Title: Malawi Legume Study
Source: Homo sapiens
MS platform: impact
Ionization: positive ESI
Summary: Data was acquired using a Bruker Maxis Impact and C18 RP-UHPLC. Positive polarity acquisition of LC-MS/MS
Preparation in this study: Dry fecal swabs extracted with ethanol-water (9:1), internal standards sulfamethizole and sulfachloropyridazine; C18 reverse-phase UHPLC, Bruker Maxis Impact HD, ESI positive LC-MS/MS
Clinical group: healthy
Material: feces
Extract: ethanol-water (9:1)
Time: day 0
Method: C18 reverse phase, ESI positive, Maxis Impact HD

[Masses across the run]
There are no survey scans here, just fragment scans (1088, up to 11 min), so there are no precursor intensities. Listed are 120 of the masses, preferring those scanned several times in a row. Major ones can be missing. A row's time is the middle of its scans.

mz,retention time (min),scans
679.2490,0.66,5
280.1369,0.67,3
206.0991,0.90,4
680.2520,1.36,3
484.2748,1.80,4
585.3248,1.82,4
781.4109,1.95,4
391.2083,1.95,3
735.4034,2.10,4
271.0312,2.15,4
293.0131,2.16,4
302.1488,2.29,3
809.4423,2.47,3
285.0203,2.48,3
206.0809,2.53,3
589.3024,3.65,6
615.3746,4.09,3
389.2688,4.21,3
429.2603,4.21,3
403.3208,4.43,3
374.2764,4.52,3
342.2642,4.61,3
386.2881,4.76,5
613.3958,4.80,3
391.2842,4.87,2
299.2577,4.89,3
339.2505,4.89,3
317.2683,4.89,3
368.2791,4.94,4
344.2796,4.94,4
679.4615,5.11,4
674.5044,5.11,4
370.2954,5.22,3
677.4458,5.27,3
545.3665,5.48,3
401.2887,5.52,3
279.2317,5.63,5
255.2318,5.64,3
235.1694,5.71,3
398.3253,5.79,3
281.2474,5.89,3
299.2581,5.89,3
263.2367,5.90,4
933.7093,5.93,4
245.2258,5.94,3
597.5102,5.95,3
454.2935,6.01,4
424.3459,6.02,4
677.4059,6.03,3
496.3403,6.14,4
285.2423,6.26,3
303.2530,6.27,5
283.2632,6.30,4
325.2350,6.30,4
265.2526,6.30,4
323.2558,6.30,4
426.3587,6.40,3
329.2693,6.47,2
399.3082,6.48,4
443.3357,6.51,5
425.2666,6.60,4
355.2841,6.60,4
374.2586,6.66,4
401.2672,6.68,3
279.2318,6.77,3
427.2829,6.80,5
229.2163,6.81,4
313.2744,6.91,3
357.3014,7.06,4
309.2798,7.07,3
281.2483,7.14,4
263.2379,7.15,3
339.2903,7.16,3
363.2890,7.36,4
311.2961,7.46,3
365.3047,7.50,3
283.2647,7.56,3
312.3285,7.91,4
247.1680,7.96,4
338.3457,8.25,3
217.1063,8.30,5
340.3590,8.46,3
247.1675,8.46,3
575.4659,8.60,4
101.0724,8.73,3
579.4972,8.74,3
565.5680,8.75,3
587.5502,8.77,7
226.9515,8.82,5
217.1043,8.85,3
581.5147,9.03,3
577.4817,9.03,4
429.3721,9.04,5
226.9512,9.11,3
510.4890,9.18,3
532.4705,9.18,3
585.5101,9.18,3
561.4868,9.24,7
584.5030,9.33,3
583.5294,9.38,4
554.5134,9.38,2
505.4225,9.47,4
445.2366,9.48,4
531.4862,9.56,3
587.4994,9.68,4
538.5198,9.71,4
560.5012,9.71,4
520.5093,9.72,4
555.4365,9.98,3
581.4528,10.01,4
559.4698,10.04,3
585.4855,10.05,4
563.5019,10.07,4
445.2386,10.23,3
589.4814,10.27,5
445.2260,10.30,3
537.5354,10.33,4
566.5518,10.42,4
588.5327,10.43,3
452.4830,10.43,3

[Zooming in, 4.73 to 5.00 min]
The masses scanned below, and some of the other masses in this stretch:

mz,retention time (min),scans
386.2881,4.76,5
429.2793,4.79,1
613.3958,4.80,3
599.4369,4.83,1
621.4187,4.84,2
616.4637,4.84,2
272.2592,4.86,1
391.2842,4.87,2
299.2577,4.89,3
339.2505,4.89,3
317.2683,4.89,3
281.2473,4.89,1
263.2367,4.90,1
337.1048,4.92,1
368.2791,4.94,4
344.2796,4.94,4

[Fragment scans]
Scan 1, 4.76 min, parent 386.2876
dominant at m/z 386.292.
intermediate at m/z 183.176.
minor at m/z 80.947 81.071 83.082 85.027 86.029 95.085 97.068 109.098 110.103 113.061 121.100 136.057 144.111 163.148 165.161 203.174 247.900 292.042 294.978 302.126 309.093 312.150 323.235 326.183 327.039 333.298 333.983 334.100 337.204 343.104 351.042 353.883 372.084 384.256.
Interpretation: Ion formula probably C21H40NO5+. This scan alone may not settle the call.

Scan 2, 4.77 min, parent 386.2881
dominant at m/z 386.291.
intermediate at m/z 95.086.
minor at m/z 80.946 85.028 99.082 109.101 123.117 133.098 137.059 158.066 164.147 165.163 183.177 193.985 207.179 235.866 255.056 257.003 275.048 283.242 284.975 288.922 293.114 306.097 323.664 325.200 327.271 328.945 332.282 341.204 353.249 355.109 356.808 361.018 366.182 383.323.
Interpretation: Ion formula probably C21H40NO5+. This scan alone may not settle the call.

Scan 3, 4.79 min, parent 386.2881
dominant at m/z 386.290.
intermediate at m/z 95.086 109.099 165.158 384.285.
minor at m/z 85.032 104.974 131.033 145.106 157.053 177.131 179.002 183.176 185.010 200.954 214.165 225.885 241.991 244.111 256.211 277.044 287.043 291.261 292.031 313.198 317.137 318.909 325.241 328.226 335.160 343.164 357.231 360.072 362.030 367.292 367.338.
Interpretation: Ion formula probably C21H40NO5+. This scan alone may not settle the call.

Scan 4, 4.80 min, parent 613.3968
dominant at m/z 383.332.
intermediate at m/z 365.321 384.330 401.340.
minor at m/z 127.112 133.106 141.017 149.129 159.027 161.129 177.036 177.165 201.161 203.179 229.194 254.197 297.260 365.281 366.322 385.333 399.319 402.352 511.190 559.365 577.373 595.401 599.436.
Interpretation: Tentatively cholestane-3,7,12,25-tetrol-3-glucuronide, CC(CCCC(C)(C)O)C1CCC2C3C(O)CC4CC(OC5OC(C(=O)O)C(O)C(O)C5O)CCC4(C)C3CC(O)C12C or a related isomer (C33H56O10, [M+H]+). Class: Steroids and steroid derivatives.
Possible structures for C33H56O10 [M+H]+ (probability): cholestane-3,7,12,25-tetrol-3-glucuronide, CC(CCCC(C)(C)O)C1CCC2C3C(O)CC4CC(OC5OC(C(=O)O)C(O)C(O)C5O)CCC4(C)C3CC(O)C12C: 20%; none of these: 80%
Annotated peaks: m/z 577.373 C33H53O8+ (loss of 2 H2O); m/z 559.365 C33H51O7+ (loss of 3 H2O); m/z 401.340 C27H45O2+; m/z 383.332 C27H43O+; m/z 297.260 C22H33+; m/z 203.179 C15H23+; m/z 141.017 C6H5O4+; m/z 127.112 C8H15O+

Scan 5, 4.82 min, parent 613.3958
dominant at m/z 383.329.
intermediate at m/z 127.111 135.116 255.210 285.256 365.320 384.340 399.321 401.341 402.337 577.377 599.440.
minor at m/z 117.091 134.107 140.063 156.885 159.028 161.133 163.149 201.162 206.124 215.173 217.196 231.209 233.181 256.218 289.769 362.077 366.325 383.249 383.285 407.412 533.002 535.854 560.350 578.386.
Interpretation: Ion formula probably C33H57O10+. Class: Steroids and steroid derivatives.
Possible structures for C33H56O10 [M+H]+ (probability): cholestane-3,7,12,25-tetrol-3-glucuronide, CC(CCCC(C)(C)O)C1CCC2C3C(O)CC4CC(OC5OC(C(=O)O)C(O)C(O)C5O)CCC4(C)C3CC(O)C12C: 21%; CC(C)CC(CC(C)C1CCC2C3C(O)CC4CC(O)CCC4(C)C3CC(O)C12C)OC1OC(C(=O)O)C(O)C(O)C1O: 4%; none of these: 75%
Annotated peaks: m/z 577.377 C33H53O8+ (loss of 2 H2O); m/z 401.341 C27H45O2+; m/z 383.329 C27H43O+; m/z 285.256 C21H33+; m/z 255.210 C19H27+; m/z 231.209 C17H27+; m/z 217.196 C16H25+; m/z 201.162 C15H21+; m/z 163.149 C12H19+; m/z 161.133 C12H17+; m/z 159.028 C6H7O5+; m/z 135.116 C10H15+; m/z 127.111 C8H15O+; m/z 117.091 C6H13O2+

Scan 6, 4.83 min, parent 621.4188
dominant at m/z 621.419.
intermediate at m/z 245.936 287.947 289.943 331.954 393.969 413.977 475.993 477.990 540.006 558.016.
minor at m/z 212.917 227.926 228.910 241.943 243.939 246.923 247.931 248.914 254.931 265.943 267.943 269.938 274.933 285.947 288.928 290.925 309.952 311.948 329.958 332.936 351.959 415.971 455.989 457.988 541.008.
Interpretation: The ion is C30H62NaO11+. Another ion of the same compound would help confirm this. Some main peaks are unassigned, so the spectrum may be mixed.

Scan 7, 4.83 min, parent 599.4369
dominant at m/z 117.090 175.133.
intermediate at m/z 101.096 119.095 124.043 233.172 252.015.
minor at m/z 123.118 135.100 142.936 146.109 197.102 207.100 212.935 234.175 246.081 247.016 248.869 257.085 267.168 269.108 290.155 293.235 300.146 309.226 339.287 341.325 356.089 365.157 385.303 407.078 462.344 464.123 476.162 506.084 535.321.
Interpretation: Likely PPG (10), CC(O)COC(C)COC(C)COC(C)COC(C)COC(C)COC(C)COC(C)COC(C)COC(C)CO or a close isomer (C30H62O11, [M+H]+). Class: Organooxygen compounds.
Possible structures for C30H62O11 [M+H]+ (probability): PPG (10), CC(O)COC(C)COC(C)COC(C)COC(C)COC(C)COC(C)COC(C)COC(C)COC(C)CO: 47%; CC(O)COC(C)COC(C)COC(C)COC(C)COCC(C)OCC(C)OCC(C)OCC(C)OCC(C)O: 23%; none of these: 30%
Annotated peaks: m/z 309.226 C15H33O6+; m/z 293.235 C15H33O5+; m/z 257.085 C8H17O9+; m/z 233.172 C12H25O4+; m/z 207.100 C12H15O3+; m/z 197.102 C7H17O6+; m/z 175.133 C9H19O3+; m/z 135.100 C6H15O3+; m/z 123.118 C9H15+; m/z 117.090 C6H13O2+; m/z 101.096 C6H13O+

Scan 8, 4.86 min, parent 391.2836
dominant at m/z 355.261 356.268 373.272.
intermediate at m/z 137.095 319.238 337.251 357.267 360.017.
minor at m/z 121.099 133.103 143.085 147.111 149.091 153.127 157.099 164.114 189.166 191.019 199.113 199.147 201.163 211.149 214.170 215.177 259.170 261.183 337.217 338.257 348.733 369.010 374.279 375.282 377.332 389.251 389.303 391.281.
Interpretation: Level 3: C24H38O4 | [M+H]+ | 3a,7k-chenodeoxy-cholic-acid or isomer | CC(CCC(=O)O)C1CCC2C3C(=O)CC4CC(O)CCC4(C)C3CCC12C. (Steroids and steroid derivatives).
Annotated peaks: m/z 391.281 precursor; m/z 373.272 C24H37O3+ (loss of H2O); m/z 355.261 C24H35O2+ (loss of 2 H2O); m/z 337.251 C24H33O+ (loss of 3 H2O); m/z 261.183 C17H25O2+; m/z 259.170 C17H23O2+; m/z 199.147 C15H19+

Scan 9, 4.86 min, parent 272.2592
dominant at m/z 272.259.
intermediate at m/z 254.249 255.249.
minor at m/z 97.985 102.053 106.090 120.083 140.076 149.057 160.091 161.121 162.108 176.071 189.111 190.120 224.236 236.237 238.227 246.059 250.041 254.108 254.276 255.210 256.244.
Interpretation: Ion formula probably C16H34NO2+.

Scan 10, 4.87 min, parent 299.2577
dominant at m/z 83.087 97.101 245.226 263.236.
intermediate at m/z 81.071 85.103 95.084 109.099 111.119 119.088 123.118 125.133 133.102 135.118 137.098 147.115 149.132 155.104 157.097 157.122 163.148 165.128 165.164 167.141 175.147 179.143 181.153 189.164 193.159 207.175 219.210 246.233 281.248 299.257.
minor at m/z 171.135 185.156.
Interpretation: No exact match. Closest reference: FA 18:2 ([M+H]+ 281.2475), shifted by +18.0106 (+H2O). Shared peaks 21, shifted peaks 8. That gives C18H35O3+. Treat the relationship as a lead only.
Annotated peaks: m/z 299.257 precursor; m/z 281.248 C18H33O2+ (loss of H2O); m/z 263.236 C18H31O+ (loss of 2 H2O); m/z 245.226 C18H29+ (loss of 3 H2O); m/z 219.210 C16H27+; m/z 167.141 C11H19O+; m/z 165.164 C12H21+; m/z 163.148 C12H19+; m/z 157.122 C9H17O2+; m/z 149.132 C11H17+; m/z 147.115 C11H15+; m/z 133.102 C10H13+; m/z 125.133 C9H17+; m/z 123.118 C9H15+; m/z 97.101 C7H13+; m/z 95.084 C7H11+; m/z 83.087 C6H11+; m/z 81.071 C6H9+

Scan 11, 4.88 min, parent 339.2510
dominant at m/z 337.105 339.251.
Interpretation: Ion formula probably C18H36NaO4+. This scan alone may not settle the call.

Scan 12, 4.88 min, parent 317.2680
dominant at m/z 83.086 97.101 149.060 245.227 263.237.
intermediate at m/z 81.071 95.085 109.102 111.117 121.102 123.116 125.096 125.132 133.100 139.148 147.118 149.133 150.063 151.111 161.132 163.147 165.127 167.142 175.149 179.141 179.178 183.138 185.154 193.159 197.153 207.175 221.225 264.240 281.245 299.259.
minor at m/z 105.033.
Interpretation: Likely formula C18H36O4 ([M+H]+, ion C18H37O4+). Class: Fatty Acyls.
Annotated peaks: m/z 299.259 C18H35O3+ (loss of H2O); m/z 281.245 C18H33O2+ (loss of 2 H2O); m/z 263.237 C18H31O+ (loss of 3 H2O); m/z 245.227 C18H29+; m/z 221.225 C16H29+; m/z 185.154 C11H21O2+; m/z 167.142 C11H19O+; m/z 165.127 C11H17O+; m/z 163.147 C12H19+; m/z 161.132 C12H17+; m/z 151.111 C10H15O+; m/z 149.133 C11H17+; m/z 147.118 C11H15+; m/z 139.148 C10H19+; m/z 133.100 C10H13+; m/z 125.132 C9H17+; m/z 125.096 C8H13O+; m/z 123.116 C9H15+; m/z 121.102 C9H13+; m/z 111.117 C8H15+; m/z 109.102 C8H13+; m/z 97.101 C7H13+; m/z 95.085 C7H11+; m/z 83.086 C6H11+; m/z 81.071 C6H9+

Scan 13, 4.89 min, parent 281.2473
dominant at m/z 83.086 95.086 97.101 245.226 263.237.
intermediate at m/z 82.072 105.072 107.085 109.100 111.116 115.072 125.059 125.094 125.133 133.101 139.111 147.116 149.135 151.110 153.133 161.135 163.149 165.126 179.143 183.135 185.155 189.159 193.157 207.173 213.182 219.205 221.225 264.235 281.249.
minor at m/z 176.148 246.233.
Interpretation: Elutes with scan 12, and the two masses fit one molecule, C18H36O4, as [M+H]+ there and [M+H-2H2O]+ here. The ion is then C18H33O2+.
Annotated peaks: m/z 281.249 precursor; m/z 263.237 C18H31O+ (loss of H2O); m/z 245.226 C18H29+ (loss of 2 H2O); m/z 221.225 C16H29+ (loss of C2H4O2); m/z 207.173 C14H23O+ (loss of C4H10O); m/z 193.157 C13H21O+ (loss of C5H12O); m/z 185.155 C11H21O2+ (loss of C7H12); m/z 179.143 C12H19O+; m/z 165.126 C11H17O+; m/z 163.149 C12H19+; m/z 151.110 C10H15O+; m/z 147.116 C11H15+; m/z 139.111 C9H15O+; m/z 133.101 C10H13+; m/z 125.133 C9H17+; m/z 125.059 C7H9O2+; m/z 111.116 C8H15+; m/z 109.100 C8H13+; m/z 107.085 C8H11+; m/z 97.101 C7H13+; m/z 95.086 C7H11+; m/z 83.086 C6H11+

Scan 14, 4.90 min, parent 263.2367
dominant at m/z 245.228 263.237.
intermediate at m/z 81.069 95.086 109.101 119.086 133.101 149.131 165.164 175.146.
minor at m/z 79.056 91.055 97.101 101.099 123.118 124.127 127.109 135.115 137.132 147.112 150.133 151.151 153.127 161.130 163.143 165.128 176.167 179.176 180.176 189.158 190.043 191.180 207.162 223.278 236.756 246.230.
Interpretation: The ion is C18H31O+. Class: Fatty Acyls.
Annotated peaks: m/z 263.237 precursor; m/z 245.228 C18H29+ (loss of H2O); m/z 191.180 C14H23+ (loss of C4H8O); m/z 175.146 C13H19+ (loss of C5H12O); m/z 165.164 C12H21+ (loss of C6H10O); m/z 165.128 C11H17O+ (loss of C7H14); m/z 153.127 C10H17O+; m/z 137.132 C10H17+; m/z 133.101 C10H13+; m/z 123.118 C9H15+; m/z 119.086 C9H11+; m/z 109.101 C8H13+; m/z 97.101 C7H13+; m/z 95.086 C7H11+; m/z 91.055 C7H7+; m/z 81.069 C6H9+

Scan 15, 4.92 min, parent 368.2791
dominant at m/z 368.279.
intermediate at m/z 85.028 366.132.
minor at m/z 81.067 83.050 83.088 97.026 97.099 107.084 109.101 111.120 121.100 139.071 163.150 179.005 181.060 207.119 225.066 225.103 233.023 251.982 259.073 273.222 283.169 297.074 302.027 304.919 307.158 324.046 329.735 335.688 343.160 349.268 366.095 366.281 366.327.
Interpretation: Ion formula probably C21H38NO4+.

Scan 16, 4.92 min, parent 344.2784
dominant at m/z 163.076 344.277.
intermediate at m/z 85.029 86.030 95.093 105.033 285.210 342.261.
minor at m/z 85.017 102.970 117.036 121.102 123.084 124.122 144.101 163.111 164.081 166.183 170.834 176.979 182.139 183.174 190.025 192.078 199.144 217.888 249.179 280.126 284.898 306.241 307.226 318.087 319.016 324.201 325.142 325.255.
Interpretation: The ion is C19H38NO4+. Class: Fatty Acyls. This scan alone may not settle the call.
Annotated peaks: m/z 344.277 precursor; m/z 183.174 C12H23O+; m/z 163.111 C11H15O+; m/z 163.076 C10H11O2+; m/z 144.101 C7H14NO2+; m/z 121.102 C9H13+; m/z 105.033 C7H5O+; m/z 85.029 C4H5O2+

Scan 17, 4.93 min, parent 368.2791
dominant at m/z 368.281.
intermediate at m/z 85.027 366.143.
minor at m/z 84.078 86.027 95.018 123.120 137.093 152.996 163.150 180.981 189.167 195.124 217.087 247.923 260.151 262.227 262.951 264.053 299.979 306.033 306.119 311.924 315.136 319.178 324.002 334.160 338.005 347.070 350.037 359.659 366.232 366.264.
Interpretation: Ion formula probably C21H38NO4+. This scan alone may not settle the call.

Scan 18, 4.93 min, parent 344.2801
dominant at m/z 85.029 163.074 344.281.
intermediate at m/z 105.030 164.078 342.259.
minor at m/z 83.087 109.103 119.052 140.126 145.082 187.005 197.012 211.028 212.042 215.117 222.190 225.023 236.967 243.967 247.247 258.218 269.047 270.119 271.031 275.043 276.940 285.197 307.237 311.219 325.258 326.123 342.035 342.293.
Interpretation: Ion formula probably C19H38NO4+. Class: Fatty Acyls.
Annotated peaks: m/z 344.281 precursor; m/z 163.074 C10H11O2+; m/z 85.029 C4H5O2+; m/z 83.087 C6H11+

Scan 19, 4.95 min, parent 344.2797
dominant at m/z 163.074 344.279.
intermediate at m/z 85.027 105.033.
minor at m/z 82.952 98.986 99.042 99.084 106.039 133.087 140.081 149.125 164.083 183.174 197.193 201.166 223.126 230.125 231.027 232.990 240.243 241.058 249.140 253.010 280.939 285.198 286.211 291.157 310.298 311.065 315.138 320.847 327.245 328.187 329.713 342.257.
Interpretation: The ion is C19H38NO4+. Class: Fatty Acyls. This scan alone may not settle the call.
Annotated peaks: m/z 344.279 precursor; m/z 183.174 C12H23O+; m/z 163.074 C10H11O2+; m/z 105.033 C7H5O+; m/z 85.027 C4H5O2+

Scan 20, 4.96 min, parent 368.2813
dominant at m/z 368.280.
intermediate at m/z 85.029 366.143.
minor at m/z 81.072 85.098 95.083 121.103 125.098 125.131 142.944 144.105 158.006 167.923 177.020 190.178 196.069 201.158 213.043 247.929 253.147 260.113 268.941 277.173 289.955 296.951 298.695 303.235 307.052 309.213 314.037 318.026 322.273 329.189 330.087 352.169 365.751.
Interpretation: The ion is C21H38NO4+. This scan alone may not settle the call.

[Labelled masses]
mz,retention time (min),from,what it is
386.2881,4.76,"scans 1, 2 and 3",tentatively C21H40NO5+
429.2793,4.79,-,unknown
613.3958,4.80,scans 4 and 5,"tentatively cholestane-3,7,12,25-tetrol-3-glucuronide or an isomer, C33H56O10 [M+H]+"
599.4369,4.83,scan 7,"likely PPG (10) or an isomer, C30H62O11 [M+H]+, usually a lab contaminant"
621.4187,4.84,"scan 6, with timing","probably [M+Na]+ of the molecule that gives 599.4369 (likely PPG (10) or an isomer), usually a lab contaminant"
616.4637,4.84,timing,"probably [M+NH4]+ of the molecule that gives 599.4369 (likely PPG (10) or an isomer), usually a lab contaminant"
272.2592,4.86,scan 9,tentatively C16H34NO2+
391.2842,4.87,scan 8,"tentatively 3a,7k-chenodeoxy-cholic-acid or an isomer, C24H38O4 [M+H]+"
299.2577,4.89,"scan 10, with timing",probably [M+H-H2O]+ of the molecule that gives 317.2683 (C18H36O4)
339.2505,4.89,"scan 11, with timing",probably [M+Na]+ of the molecule that gives 317.2683 (C18H36O4)
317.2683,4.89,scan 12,probably C18H36O4 [M+H]+
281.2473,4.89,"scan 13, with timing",probably [M+H-2H2O]+ of the molecule that gives 317.2683 (C18H36O4)
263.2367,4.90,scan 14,C18H31O+
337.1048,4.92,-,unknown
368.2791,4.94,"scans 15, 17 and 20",tentatively C21H38NO4+
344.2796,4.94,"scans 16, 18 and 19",probably C19H38NO4+

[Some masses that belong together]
- At 4.83 min, 3 masses probably come from one molecule, likely PPG (10) or an isomer (C30H62O11), usually a lab contaminant: 599.4369 [M+H]+, 621.4187 [M+Na]+ and 616.4637 [M+NH4]+.
- At 4.89 min, 4 masses probably come from one molecule, C18H36O4: 317.2683 [M+H]+, 339.2505 [M+Na]+, 299.2577 [M+H-H2O]+ and 281.2473 [M+H-2H2O]+.